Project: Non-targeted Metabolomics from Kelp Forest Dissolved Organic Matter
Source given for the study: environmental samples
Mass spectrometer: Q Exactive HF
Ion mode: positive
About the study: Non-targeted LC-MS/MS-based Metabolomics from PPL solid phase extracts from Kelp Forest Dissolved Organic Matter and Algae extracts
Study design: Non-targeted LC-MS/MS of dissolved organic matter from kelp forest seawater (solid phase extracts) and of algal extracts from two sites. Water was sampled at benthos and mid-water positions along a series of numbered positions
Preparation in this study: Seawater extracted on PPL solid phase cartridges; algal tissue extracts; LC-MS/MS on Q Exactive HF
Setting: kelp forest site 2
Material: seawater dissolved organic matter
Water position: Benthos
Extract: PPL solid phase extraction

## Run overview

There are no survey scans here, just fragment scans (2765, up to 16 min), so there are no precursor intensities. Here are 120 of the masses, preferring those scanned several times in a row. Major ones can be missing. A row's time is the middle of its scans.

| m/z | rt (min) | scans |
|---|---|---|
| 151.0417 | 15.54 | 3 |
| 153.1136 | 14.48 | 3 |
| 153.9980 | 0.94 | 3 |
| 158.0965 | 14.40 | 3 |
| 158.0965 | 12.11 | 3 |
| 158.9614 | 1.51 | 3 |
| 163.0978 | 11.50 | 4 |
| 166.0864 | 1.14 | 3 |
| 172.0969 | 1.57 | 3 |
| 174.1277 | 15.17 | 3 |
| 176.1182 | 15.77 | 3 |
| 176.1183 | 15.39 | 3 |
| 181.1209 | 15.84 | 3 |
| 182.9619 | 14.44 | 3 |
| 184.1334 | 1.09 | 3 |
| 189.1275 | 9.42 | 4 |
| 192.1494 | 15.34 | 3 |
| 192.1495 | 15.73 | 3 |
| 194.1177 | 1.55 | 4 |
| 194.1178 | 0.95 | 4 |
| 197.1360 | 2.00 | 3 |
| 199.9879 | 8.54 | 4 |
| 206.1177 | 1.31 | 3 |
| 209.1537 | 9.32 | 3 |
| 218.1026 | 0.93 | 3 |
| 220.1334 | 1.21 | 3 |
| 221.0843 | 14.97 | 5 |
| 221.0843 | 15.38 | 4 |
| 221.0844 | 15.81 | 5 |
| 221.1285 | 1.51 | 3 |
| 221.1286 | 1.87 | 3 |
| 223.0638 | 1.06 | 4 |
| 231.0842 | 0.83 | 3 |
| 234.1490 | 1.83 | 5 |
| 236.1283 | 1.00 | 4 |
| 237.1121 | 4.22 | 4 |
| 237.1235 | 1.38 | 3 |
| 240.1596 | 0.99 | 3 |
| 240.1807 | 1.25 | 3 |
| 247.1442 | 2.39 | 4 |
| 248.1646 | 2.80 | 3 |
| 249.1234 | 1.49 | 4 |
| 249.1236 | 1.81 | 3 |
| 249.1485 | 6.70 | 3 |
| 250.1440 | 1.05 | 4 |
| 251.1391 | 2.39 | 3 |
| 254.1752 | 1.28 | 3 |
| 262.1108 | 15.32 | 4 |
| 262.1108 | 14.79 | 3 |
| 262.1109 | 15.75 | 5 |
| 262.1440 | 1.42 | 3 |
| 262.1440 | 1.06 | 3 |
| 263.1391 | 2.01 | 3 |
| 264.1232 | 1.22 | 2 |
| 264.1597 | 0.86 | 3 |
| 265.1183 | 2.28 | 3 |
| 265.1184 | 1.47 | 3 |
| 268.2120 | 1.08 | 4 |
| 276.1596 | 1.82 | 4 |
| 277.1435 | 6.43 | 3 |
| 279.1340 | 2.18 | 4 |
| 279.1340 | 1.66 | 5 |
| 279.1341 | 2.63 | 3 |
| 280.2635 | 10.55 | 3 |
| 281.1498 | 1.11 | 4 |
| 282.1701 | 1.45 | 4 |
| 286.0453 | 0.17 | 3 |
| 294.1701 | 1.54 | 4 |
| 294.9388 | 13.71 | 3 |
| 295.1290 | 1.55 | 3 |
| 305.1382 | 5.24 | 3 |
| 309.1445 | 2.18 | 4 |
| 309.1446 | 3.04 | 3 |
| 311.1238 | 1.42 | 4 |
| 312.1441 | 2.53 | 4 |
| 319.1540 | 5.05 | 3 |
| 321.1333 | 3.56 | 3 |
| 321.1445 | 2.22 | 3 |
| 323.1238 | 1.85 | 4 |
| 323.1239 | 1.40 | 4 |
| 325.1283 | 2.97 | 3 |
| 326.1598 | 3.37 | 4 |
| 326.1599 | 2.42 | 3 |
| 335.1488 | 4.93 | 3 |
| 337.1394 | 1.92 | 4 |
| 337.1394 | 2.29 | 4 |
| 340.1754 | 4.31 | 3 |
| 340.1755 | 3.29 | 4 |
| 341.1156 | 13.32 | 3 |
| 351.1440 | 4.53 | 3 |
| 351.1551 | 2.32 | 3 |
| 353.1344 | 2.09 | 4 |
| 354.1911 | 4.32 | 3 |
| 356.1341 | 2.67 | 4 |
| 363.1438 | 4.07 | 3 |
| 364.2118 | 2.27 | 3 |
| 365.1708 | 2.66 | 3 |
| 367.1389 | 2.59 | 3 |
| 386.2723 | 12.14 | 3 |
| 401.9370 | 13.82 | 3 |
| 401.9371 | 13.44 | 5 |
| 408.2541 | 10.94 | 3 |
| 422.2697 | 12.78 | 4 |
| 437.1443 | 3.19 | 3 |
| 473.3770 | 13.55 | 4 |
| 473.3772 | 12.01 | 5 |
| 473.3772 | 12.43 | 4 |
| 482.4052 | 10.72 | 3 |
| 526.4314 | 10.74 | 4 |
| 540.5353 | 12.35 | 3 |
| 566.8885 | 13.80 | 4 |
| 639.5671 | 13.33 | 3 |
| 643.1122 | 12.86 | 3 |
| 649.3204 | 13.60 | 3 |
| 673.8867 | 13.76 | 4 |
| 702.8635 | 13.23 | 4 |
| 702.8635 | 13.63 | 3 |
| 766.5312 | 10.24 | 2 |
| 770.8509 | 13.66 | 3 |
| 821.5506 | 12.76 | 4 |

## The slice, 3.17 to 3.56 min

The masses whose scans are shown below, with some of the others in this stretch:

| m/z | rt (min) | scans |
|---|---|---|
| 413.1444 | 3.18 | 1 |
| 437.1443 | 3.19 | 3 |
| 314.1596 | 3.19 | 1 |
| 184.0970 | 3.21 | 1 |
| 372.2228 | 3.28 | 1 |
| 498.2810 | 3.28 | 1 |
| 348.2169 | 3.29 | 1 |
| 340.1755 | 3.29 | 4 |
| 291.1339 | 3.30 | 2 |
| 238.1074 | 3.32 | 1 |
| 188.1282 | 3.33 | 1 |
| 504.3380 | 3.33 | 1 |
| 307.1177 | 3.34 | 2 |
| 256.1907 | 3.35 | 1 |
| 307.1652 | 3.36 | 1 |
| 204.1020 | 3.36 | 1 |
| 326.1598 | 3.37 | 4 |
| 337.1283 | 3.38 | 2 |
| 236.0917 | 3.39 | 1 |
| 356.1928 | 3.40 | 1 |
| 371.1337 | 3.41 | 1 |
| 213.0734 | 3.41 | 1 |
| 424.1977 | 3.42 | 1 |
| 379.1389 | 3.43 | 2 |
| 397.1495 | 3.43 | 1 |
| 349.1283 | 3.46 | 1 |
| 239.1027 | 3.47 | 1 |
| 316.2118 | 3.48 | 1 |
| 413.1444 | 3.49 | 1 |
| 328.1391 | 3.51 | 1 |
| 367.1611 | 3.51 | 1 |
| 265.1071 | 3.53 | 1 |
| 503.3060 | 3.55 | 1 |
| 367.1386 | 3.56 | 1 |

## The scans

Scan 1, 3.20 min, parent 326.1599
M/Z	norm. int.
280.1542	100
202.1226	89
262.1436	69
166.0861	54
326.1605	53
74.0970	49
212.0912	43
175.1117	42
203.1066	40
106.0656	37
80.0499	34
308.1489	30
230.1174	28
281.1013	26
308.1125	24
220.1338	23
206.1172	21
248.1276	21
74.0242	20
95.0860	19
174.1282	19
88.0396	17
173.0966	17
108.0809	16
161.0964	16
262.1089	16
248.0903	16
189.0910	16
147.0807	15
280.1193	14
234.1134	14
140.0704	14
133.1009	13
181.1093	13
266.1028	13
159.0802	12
Likely formula C16H23NO6 ([M+H]+, ion C16H24NO6+).
Annotated peaks:
- 74.0242: C2H4NO2+
- 74.0970: C4H12N+
- 80.0499: C5H6N+
- 88.0396: C3H6NO2+
- 95.0860: C7H11+
- 106.0656: C7H8N+
- 108.0809: C7H10N+
- 133.1009: C10H13+ (C6H11NO6 lost)
- 140.0704: C7H10NO2+ (C9H14O4 lost)
- 147.0807: C10H11O+ (C6H13NO5 lost)
- 159.0802: C11H11O+ (C5H13NO5 lost)
- 161.0964: C11H13O+ (C5H11NO5 lost)
- 166.0861: C9H12NO2+ (C7H12O4 lost)
- 173.0966: C12H13O+ (C4H11NO5 lost)
- 174.1282: C12H16N+ (C4H8O6 lost)
- 175.1117: C12H15O+ (C4H9NO5 lost)
- 181.1093: C10H15NO2+•
- 189.0910: C12H13O2+ (C4H11NO4 lost)
- 202.1226: C13H16NO+ (C3H8O5 lost)
- 203.1066: C13H15O2+ (C3H9NO4 lost)
- 206.1172: C12H16NO2+ (C4H8O4 lost)
- 220.1338: C13H18NO2+ (C3H6O4 lost)
- 230.1174: C14H16NO2+
- 234.1134: C13H16NO3+ (C3H8O3 lost)
- 262.1089: C14H16NO4+
- 262.1436: C15H20NO3+ (CH2O2 + H2O lost)
- 266.1028: C13H16NO5+ (C3H8O lost)
- 280.1193: C14H18NO5+ (C2H6O lost)
- 280.1542: C15H22NO4+ (CH2O2 lost)
- 326.1605: precursor

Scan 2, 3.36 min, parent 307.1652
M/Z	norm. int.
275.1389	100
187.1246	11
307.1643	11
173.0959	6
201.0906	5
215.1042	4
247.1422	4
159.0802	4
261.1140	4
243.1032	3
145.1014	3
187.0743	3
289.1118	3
Tentative composition C16H23N2O4+. A better scan would help confirm this.
Annotated peaks:
- 173.0959: C12H13O+ (C4H10N2O3 lost)
- 201.0906: C13H13O2+ (C3H10N2O2 lost)
- 215.1042: C9H15N2O4+ (C7H8 lost)
- 275.1389: C15H19N2O3+ (CH4O lost)
- 307.1643: precursor

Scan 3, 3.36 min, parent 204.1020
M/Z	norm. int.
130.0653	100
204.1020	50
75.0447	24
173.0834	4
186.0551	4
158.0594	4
Ion formula C12H14NO2+; adduct and structure open.
Annotated peaks:
- 75.0447: C3H7O2+ (C9H7N lost)
- 130.0653: C9H8N+ (C3H6O2 lost)
- 204.1020: precursor

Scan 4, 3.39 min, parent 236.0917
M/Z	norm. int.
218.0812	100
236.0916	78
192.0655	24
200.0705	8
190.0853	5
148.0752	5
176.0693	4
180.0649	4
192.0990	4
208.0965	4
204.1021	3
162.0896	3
Ion formula C12H14NO4+; adduct and structure open.
Annotated peaks:
- 148.0752: C9H10NO+ (C3H4O3 lost)
- 192.0655: C10H10NO3+ (C2H4O lost)
- 200.0705: C12H10NO2+ (2 H2O lost)
- 218.0812: C12H12NO3+ (H2O lost)
- 236.0916: precursor

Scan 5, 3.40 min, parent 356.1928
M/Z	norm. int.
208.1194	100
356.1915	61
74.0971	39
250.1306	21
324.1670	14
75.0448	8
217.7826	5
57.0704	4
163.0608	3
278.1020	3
Precursor loses CH4O to 324.1670. Fragments with one fitting formula: 74.0971 C4H12N+.

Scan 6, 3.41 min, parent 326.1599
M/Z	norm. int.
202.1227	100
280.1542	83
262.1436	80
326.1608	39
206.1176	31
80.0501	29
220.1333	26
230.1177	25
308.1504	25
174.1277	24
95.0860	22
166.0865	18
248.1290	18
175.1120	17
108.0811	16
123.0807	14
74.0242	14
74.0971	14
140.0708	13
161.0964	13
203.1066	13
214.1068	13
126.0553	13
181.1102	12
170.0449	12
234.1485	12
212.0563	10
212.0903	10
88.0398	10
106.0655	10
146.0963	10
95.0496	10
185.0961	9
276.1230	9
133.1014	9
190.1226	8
Likely formula C16H23NO6 ([M+H]+, ion C16H24NO6+).
Annotated peaks:
- 74.0242: C2H4NO2+
- 74.0971: C4H12N+
- 80.0501: C5H6N+
- 88.0398: C3H6NO2+
- 95.0496: C6H7O+
- 95.0860: C7H11+
- 106.0655: C7H8N+
- 108.0811: C7H10N+
- 123.0807: C8H11O+
- 126.0553: C6H8NO2+
- 133.1014: C10H13+ (C6H11NO6 lost)
- 140.0708: C7H10NO2+ (C9H14O4 lost)
- 146.0963: C10H12N+ (C6H12O6 lost)
- 161.0964: C11H13O+ (C5H11NO5 lost)
- 166.0865: C9H12NO2+ (C7H12O4 lost)
- 170.0449: C7H8NO4+ (C9H16O2 lost)
- 174.1277: C12H16N+ (C4H8O6 lost)
- 175.1120: C12H15O+ (C4H9NO5 lost)
- 181.1102: C10H15NO2+•
- 185.0961: C13H13O+
- 190.1226: C12H16NO+ (C4H8O5 lost)
- 202.1227: C13H16NO+ (C3H8O5 lost)
- 203.1066: C13H15O2+ (C3H9NO4 lost)
- 206.1176: C12H16NO2+ (C4H8O4 lost)
- 212.0563: C9H10NO5+ (C7H14O lost)
- 220.1333: C13H18NO2+ (C3H6O4 lost)
- 230.1177: C14H16NO2+
- 248.1290: C14H18NO3+ (C2H6O3 lost)
- 262.1436: C15H20NO3+ (CH2O2 + H2O lost)
- 276.1230: C15H18NO4+
- 280.1542: C15H22NO4+ (CH2O2 lost)
- 308.1504: C16H22NO5+ (H2O lost)
- 326.1608: precursor

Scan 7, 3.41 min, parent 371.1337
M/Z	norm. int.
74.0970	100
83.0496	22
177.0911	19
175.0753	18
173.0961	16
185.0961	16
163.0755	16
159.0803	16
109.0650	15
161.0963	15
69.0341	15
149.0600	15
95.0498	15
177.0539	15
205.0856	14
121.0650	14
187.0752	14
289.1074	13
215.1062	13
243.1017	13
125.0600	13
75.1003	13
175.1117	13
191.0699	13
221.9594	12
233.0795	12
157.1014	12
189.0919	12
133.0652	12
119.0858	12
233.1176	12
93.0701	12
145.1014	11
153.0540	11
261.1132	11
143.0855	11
Tentative composition C17H23O9+.
Annotated peaks:
- 69.0341: C4H5O+
- 83.0496: C5H7O+
- 93.0701: C7H9+
- 95.0498: C6H7O+
- 109.0650: C7H9O+
- 119.0858: C9H11+
- 121.0650: C8H9O+
- 125.0600: C7H9O2+
- 133.0652: C9H9O+
- 143.0855: C11H11+
- 145.1014: C11H13+
- 149.0600: C9H9O2+
- 153.0540: C8H9O3+
- 157.1014: C12H13+
- 159.0803: C11H11O+
- 161.0963: C11H13O+
- 163.0755: C10H11O2+
- 173.0961: C12H13O+ (C5H10O8 lost)
- 175.0753: C11H11O2+ (C6H12O7 lost)
- 175.1117: C12H15O+ (C5H8O8 lost)
- 177.0911: C11H13O2+ (C6H10O7 lost)
- 185.0961: C13H13O+ (C4H10O8 lost)
- 187.0752: C12H11O2+ (C5H12O7 lost)
- 189.0919: C12H13O2+ (C5H10O7 lost)
- 191.0699: C11H11O3+ (C6H12O6 lost)
- 205.0856: C12H13O3+ (C5H10O6 lost)
- 215.1062: C14H15O2+ (C3H8O7 lost)
- 233.1176: C14H17O3+ (C3H6O6 lost)
- 243.1017: C15H15O3+
- 261.1132: C15H17O4+ (C2H6O5 lost)
- 289.1074: C16H17O5+

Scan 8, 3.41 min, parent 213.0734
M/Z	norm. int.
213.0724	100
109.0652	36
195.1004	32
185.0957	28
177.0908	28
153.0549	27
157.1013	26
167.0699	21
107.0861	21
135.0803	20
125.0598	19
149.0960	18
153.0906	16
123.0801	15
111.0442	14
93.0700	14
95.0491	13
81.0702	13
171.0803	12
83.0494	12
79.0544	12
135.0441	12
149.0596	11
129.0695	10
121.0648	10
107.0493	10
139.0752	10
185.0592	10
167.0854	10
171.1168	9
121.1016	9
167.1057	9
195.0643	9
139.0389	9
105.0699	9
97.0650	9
Precursor loses H2O to 195.0643. Fragments with one fitting formula: 139.0389 C7H7O3+, 97.0650 C6H9O+, 83.0494 C5H7O+, 81.0702 C6H9+.

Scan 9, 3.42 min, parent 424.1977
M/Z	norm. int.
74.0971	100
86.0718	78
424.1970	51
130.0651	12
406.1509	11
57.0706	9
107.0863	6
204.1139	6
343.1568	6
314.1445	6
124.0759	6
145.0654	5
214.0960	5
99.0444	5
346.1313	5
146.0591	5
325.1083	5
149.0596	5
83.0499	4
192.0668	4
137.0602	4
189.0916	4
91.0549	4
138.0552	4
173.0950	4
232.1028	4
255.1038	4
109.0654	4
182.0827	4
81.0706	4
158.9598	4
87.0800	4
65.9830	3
Tentative composition C22H26N5O4+.
Annotated peaks:
- 57.0706: C4H9+
- 74.0971: C4H12N+
- 83.0499: C5H7O+
- 86.0718: C3H8N3+
- 91.0549: C7H7+
- 99.0444: C5H7O2+
- 107.0863: C8H11+
- 109.0654: C7H9O+
- 124.0759: C7H10NO+
- 130.0651: C9H8N+
- 137.0602: C8H9O2+
- 138.0552: C7H8NO2+
- 145.0654: C10H9O+
- 149.0596: C9H9O2+
- 189.0916: C12H13O2+
- 192.0668: C10H10NO3+
- 204.1139: C11H14N3O+
- 325.1083: C20H13N4O+
- 343.1568: C21H19N4O+
- 346.1313: C19H16N5O2+
- 424.1970: precursor

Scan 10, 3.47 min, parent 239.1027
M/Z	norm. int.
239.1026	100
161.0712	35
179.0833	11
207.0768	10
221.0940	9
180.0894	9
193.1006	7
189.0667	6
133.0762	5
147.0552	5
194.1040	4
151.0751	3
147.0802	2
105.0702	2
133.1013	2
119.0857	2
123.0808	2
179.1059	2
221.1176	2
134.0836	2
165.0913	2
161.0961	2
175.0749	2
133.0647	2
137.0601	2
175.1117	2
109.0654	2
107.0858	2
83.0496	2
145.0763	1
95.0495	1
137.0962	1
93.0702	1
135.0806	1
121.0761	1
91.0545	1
Likely formula C11H14N2O4 ([M+H]+, ion C11H15N2O4+).
Annotated peaks:
- 83.0496: C5H7O+ (C6H8N2O3 lost)
- 95.0495: C6H7O+ (C5H8N2O3 lost)
- 105.0702: C8H9+ (C3H6N2O4 lost)
- 107.0858: C8H11+ (C3H4N2O4 lost)
- 109.0654: C7H9O+ (C4H6N2O3 lost)
- 119.0857: C9H11+ (C2H4N2O4 lost)
- 123.0808: C8H11O+ (C3H4N2O3 lost)
- 133.0647: C9H9O+ (C2H6N2O3 lost)
- 133.0762: C8H9N2+ (C3H6O4 lost)
- 133.1013: C10H13+ (CH2N2O4 lost)
- 137.0601: C8H9O2+ (C3H6N2O2 lost)
- 145.0763: C9H9N2+ (C2H6O4 lost)
- 147.0552: C8H7N2O+ (C3H8O3 lost)
- 147.0802: C10H11O+ (CH4N2O3 lost)
- 151.0751: C9H11O2+ (C2H4N2O2 lost)
- 161.0712: C9H9N2O+ (C2H6O3 lost)
- 165.0913: C10H13O2+ (CH2N2O2 lost)
- 180.0894: C9H12N2O2+•
- 189.0667: C10H9N2O2+
- 207.0768: C10H11N2O3+ (CH4O lost)
- 239.1026: precursor
Chance of each structure for C11H14N2O4 [M+H]+:
- 3-[5-(3-methoxy-3-oxopropyl)pyrazin-2-yl]propanoic acid, COC(=O)CCc1cnc(CCC(=O)O)cn1: 0.17
- other: 0.83

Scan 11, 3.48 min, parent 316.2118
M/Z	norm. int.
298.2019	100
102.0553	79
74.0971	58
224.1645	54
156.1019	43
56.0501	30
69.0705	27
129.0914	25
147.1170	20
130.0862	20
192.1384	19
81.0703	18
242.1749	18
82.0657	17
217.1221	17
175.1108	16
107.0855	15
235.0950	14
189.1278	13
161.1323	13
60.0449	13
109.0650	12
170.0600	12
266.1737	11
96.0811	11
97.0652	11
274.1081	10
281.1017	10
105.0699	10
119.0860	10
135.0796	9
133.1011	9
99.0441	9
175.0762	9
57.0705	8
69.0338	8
Likely formula C16H29NO5 ([M+H]+, ion C16H30NO5+).
Annotated peaks:
- 56.0501: C3H6N+
- 57.0705: C4H9+
- 60.0449: C2H6NO+
- 69.0338: C4H5O+
- 69.0705: C5H9+
- 74.0971: C4H12N+
- 81.0703: C6H9+
- 82.0657: C5H8N+
- 96.0811: C6H10N+
- 97.0652: C6H9O+
- 99.0441: C5H7O2+
- 102.0553: C4H8NO2+
- 105.0699: C8H9+
- 107.0855: C8H11+
- 109.0650: C7H9O+
- 119.0860: C9H11+
- 129.0914: C7H13O2+ (C9H17NO3 lost)
- 130.0862: C6H12NO2+ (C10H18O3 lost)
- 133.1011: C10H13+
- 147.1170: C11H15+
- 156.1019: C8H14NO2+ (C8H16O3 lost)
- 161.1323: C12H17+
- 189.1278: C13H17O+
- 217.1221: C14H17O2+
- 224.1645: C13H22NO2+ (C3H8O3 lost)
- 242.1749: C13H24NO3+ (C3H6O2 lost)
- 298.2019: C16H28NO4+ (H2O lost)

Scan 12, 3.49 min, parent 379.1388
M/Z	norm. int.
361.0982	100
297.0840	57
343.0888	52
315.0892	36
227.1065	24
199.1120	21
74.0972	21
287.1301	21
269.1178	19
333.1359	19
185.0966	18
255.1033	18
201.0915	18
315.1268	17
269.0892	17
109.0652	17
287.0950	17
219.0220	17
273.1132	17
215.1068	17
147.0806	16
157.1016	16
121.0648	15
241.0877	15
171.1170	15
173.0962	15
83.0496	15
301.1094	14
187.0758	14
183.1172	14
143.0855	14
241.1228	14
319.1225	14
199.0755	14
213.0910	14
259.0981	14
Likely formula C19H22O8 ([M+H]+, ion C19H23O8+).
Annotated peaks:
- 83.0496: C5H7O+
- 109.0652: C7H9O+
- 121.0648: C8H9O+
- 143.0855: C11H11+
- 147.0806: C10H11O+
- 157.1016: C12H13+
- 171.1170: C13H15+
- 173.0962: C12H13O+
- 183.1172: C14H15+ (C5H8O8 lost)
- 185.0966: C13H13O+ (C6H10O7 lost)
- 187.0758: C12H11O2+ (C7H12O6 lost)
- 199.0755: C13H11O2+ (C6H12O6 lost)
- 199.1120: C14H15O+ (C5H8O7 lost)
- 201.0915: C13H13O2+ (C6H10O6 lost)
- 213.0910: C14H13O2+ (C5H10O6 lost)
- 215.1068: C14H15O2+ (C5H8O6 lost)
- 227.1065: C15H15O2+ (C4H8O6 lost)
- 241.1228: C16H17O2+ (C3H6O6 lost)
- 259.0981: C15H15O4+ (C4H8O4 lost)
- 269.1178: C17H17O3+ (C2H6O5 lost)
- 273.1132: C16H17O4+ (C3H6O4 lost)

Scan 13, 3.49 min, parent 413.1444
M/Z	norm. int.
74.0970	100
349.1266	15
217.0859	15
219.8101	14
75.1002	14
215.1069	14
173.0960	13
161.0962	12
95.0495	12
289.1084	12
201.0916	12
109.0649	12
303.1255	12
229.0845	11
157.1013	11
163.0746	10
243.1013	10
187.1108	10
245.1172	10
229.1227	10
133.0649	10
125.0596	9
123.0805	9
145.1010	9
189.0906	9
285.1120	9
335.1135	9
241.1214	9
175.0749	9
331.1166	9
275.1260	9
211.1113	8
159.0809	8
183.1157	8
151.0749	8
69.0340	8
Tentative composition C19H25O10+. A better scan would help confirm this.

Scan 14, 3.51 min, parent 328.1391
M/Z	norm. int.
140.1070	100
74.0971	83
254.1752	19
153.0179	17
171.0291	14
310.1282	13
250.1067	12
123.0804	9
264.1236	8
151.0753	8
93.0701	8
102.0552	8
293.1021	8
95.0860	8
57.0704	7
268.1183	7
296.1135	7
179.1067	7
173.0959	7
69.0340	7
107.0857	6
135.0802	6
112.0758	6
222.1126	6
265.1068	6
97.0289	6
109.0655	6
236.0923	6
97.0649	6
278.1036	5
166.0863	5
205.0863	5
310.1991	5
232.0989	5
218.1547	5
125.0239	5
Ion formula C15H22NO7+; adduct and structure open.
Annotated peaks:
- 57.0704: C4H9+
- 69.0340: C4H5O+
- 74.0971: C4H12N+
- 93.0701: C7H9+
- 95.0860: C7H11+
- 97.0289: C5H5O2+
- 97.0649: C6H9O+
- 102.0552: C4H8NO2+
- 107.0857: C8H11+
- 109.0655: C7H9O+
- 112.0758: C6H10NO+
- 123.0804: C8H11O+
- 125.0239: C6H5O3+
- 135.0802: C9H11O+ (C6H11NO6 lost)
- 140.1070: C8H14NO+ (C7H8O6 lost)
- 151.0753: C9H11O2+ (C6H11NO5 lost)
- 153.0179: C7H5O4+ (C8H17NO3 lost)
- 166.0863: C9H12NO2+ (C6H10O5 lost)
- 171.0291: C7H7O5+ (C8H15NO2 lost)
- 173.0959: C12H13O+ (C3H9NO6 lost)
- 179.1067: C11H15O2+ (C4H7NO5 lost)
- 205.0863: C12H13O3+ (C3H9NO4 lost)
- 222.1126: C12H16NO3+ (C3H6O4 lost)
- 236.0923: C12H14NO4+ (C3H8O3 lost)
- 264.1236: C14H18NO4+ (CH2O2 + H2O lost)
- 265.1068: C14H17O5+ (CH5NO2 lost)
- 268.1183: C13H18NO5+ (C2H4O2 lost)
- 278.1036: C14H16NO5+
- 293.1021: C15H17O6+ (H2O + NH3 lost)
- 296.1135: C14H18NO6+ (CH4O lost)

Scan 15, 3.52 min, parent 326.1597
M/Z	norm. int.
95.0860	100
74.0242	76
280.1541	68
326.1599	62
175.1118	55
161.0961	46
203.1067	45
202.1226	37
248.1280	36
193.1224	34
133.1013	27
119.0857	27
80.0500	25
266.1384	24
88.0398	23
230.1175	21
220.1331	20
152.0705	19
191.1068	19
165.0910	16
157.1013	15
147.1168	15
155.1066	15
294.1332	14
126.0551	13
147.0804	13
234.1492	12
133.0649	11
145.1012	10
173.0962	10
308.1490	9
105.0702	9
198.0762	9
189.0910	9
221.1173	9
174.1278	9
Likely formula C16H23NO6 ([M+H]+, ion C16H24NO6+).
Annotated peaks:
- 74.0242: C2H4NO2+
- 80.0500: C5H6N+
- 88.0398: C3H6NO2+
- 95.0860: C7H11+
- 105.0702: C8H9+
- 119.0857: C9H11+
- 126.0551: C6H8NO2+
- 133.0649: C9H9O+ (C7H15NO5 lost)
- 133.1013: C10H13+ (C6H11NO6 lost)
- 145.1012: C11H13+ (C5H11NO6 lost)
- 147.0804: C10H11O+ (C6H13NO5 lost)
- 147.1168: C11H15+ (C5H9NO6 lost)
- 152.0705: C8H10NO2+ (C8H14O4 lost)
- 155.1066: C9H15O2+ (C7H9NO4 lost)
- 157.1013: C12H13+ (C4H11NO6 lost)
- 161.0961: C11H13O+ (C5H11NO5 lost)
- 165.0910: C10H13O2+ (C6H11NO4 lost)
- 173.0962: C12H13O+ (C4H11NO5 lost)
- 174.1278: C12H16N+ (C4H8O6 lost)
- 175.1118: C12H15O+ (C4H9NO5 lost)
- 189.0910: C12H13O2+ (C4H11NO4 lost)
- 191.1068: C12H15O2+ (C4H9NO4 lost)
- 193.1224: C12H17O2+ (C4H7NO4 lost)
- 198.0762: C9H12NO4+ (C7H12O2 lost)
- 202.1226: C13H16NO+ (C3H8O5 lost)
- 203.1067: C13H15O2+ (C3H9NO4 lost)
- 220.1331: C13H18NO2+ (C3H6O4 lost)
- 221.1173: C13H17O3+ (C3H7NO3 lost)
- 230.1175: C14H16NO2+
- 234.1492: C14H20NO2+ (C2H4O4 lost)
- 248.1280: C14H18NO3+ (C2H6O3 lost)
- 266.1384: C14H20NO4+ (C2H4O2 lost)
- 280.1541: C15H22NO4+ (CH2O2 lost)
- 326.1599: precursor
Chance of each structure for C16H23NO6 [M+H]+:
- COC(=O)C(C)C=CC=C(C)C1CNC(C(=O)O)C1CC(=O)O (in silico): 0.08
- CC(=CC=CC(C)(C)C(=O)O)C1CNC(C(=O)O)C1CC(=O)O: 0.04
- COC(=O)C1NCC(C(C)=CC=CC(C)C(=O)O)C1CC(=O)O (in silico): 0.03
- COC(=O)CC1C(C(C)=CC=CC(C)C(=O)O)CNC1C(=O)O (in silico): 0.03
- other: 0.82

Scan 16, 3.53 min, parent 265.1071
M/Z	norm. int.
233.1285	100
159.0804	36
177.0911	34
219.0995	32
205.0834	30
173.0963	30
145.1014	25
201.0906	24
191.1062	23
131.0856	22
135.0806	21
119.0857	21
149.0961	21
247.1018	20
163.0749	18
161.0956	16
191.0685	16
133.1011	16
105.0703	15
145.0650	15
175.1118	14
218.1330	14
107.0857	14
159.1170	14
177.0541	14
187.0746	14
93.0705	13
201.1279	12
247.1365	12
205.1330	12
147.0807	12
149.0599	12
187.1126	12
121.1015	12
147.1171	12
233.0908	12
Ion formula C14H17O5+; adduct and structure open.
Annotated peaks:
- 93.0705: C7H9+ (C7H8O5 lost)
- 105.0703: C8H9+ (C6H8O5 lost)
- 107.0857: C8H11+ (C6H6O5 lost)
- 119.0857: C9H11+ (C5H6O5 lost)
- 121.1015: C9H13+ (C5H4O5 lost)
- 131.0856: C10H11+ (C4H6O5 lost)
- 133.1011: C10H13+ (C4H4O5 lost)
- 135.0806: C9H11O+ (C5H6O4 lost)
- 145.0650: C10H9O+ (C4H8O4 lost)
- 145.1014: C11H13+ (C3H4O5 lost)
- 147.0807: C10H11O+ (C4H6O4 lost)
- 147.1171: C11H15+ (C3H2O5 lost)
- 149.0599: C9H9O2+ (C5H8O3 lost)
- 149.0961: C10H13O+ (C4H4O4 lost)
- 159.0804: C11H11O+ (C3H6O4 lost)
- 159.1170: C12H15+ (C2H2O5 lost)
- 161.0956: C11H13O+ (C3H4O4 lost)
- 163.0749: C10H11O2+ (C4H6O3 lost)
- 173.0963: C12H13O+ (C2H4O4 lost)
- 175.1118: C12H15O+ (C2H2O4 lost)
- 177.0541: C10H9O3+ (C4H8O2 lost)
- 177.0911: C11H13O2+ (C3H4O3 lost)
- 187.1126: C13H15O+ (CH2O4 lost)
- 191.1062: C12H15O2+ (C2H2O3 lost)
- 201.0906: C13H13O2+ (CH2O2 + H2O lost)

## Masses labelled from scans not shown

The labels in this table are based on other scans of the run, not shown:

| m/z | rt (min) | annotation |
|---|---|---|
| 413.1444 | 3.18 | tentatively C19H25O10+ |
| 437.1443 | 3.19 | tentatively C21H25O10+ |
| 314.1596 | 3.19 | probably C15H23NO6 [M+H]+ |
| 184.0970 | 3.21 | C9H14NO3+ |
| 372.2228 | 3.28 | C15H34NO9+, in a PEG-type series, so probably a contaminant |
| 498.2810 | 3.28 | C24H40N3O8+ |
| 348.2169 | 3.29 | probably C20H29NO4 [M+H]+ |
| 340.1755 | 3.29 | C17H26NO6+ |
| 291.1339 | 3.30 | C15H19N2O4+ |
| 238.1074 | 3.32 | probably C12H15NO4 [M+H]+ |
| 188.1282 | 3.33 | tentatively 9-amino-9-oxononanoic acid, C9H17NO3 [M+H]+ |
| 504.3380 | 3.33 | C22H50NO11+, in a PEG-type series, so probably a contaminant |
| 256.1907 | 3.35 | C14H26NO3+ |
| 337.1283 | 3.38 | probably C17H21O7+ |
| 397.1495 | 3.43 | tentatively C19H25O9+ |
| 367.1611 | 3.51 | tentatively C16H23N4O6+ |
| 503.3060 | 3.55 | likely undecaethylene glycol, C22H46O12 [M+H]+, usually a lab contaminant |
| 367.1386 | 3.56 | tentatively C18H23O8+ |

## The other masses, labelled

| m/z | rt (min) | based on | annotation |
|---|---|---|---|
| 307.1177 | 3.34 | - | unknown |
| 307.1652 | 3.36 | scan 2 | tentatively C16H23N2O4+ |
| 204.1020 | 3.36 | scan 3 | C12H14NO2+ |
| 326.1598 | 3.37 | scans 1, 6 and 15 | probably C16H23NO6 [M+H]+ |
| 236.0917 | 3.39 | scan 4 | C12H14NO4+ |
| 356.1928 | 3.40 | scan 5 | unknown |
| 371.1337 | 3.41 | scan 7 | tentatively C17H23O9+ |
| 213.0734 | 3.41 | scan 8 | unknown |
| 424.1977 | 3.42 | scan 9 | tentatively C22H26N5O4+ |
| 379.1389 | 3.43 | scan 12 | probably C19H22O8 [M+H]+ |
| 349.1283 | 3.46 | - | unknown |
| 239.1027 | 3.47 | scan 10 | probably C11H14N2O4 [M+H]+ |
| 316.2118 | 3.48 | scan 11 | probably C16H29NO5 [M+H]+ |
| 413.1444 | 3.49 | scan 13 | tentatively C19H25O10+ |
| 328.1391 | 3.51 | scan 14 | C15H22NO7+ |
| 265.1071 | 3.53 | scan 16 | C14H17O5+ |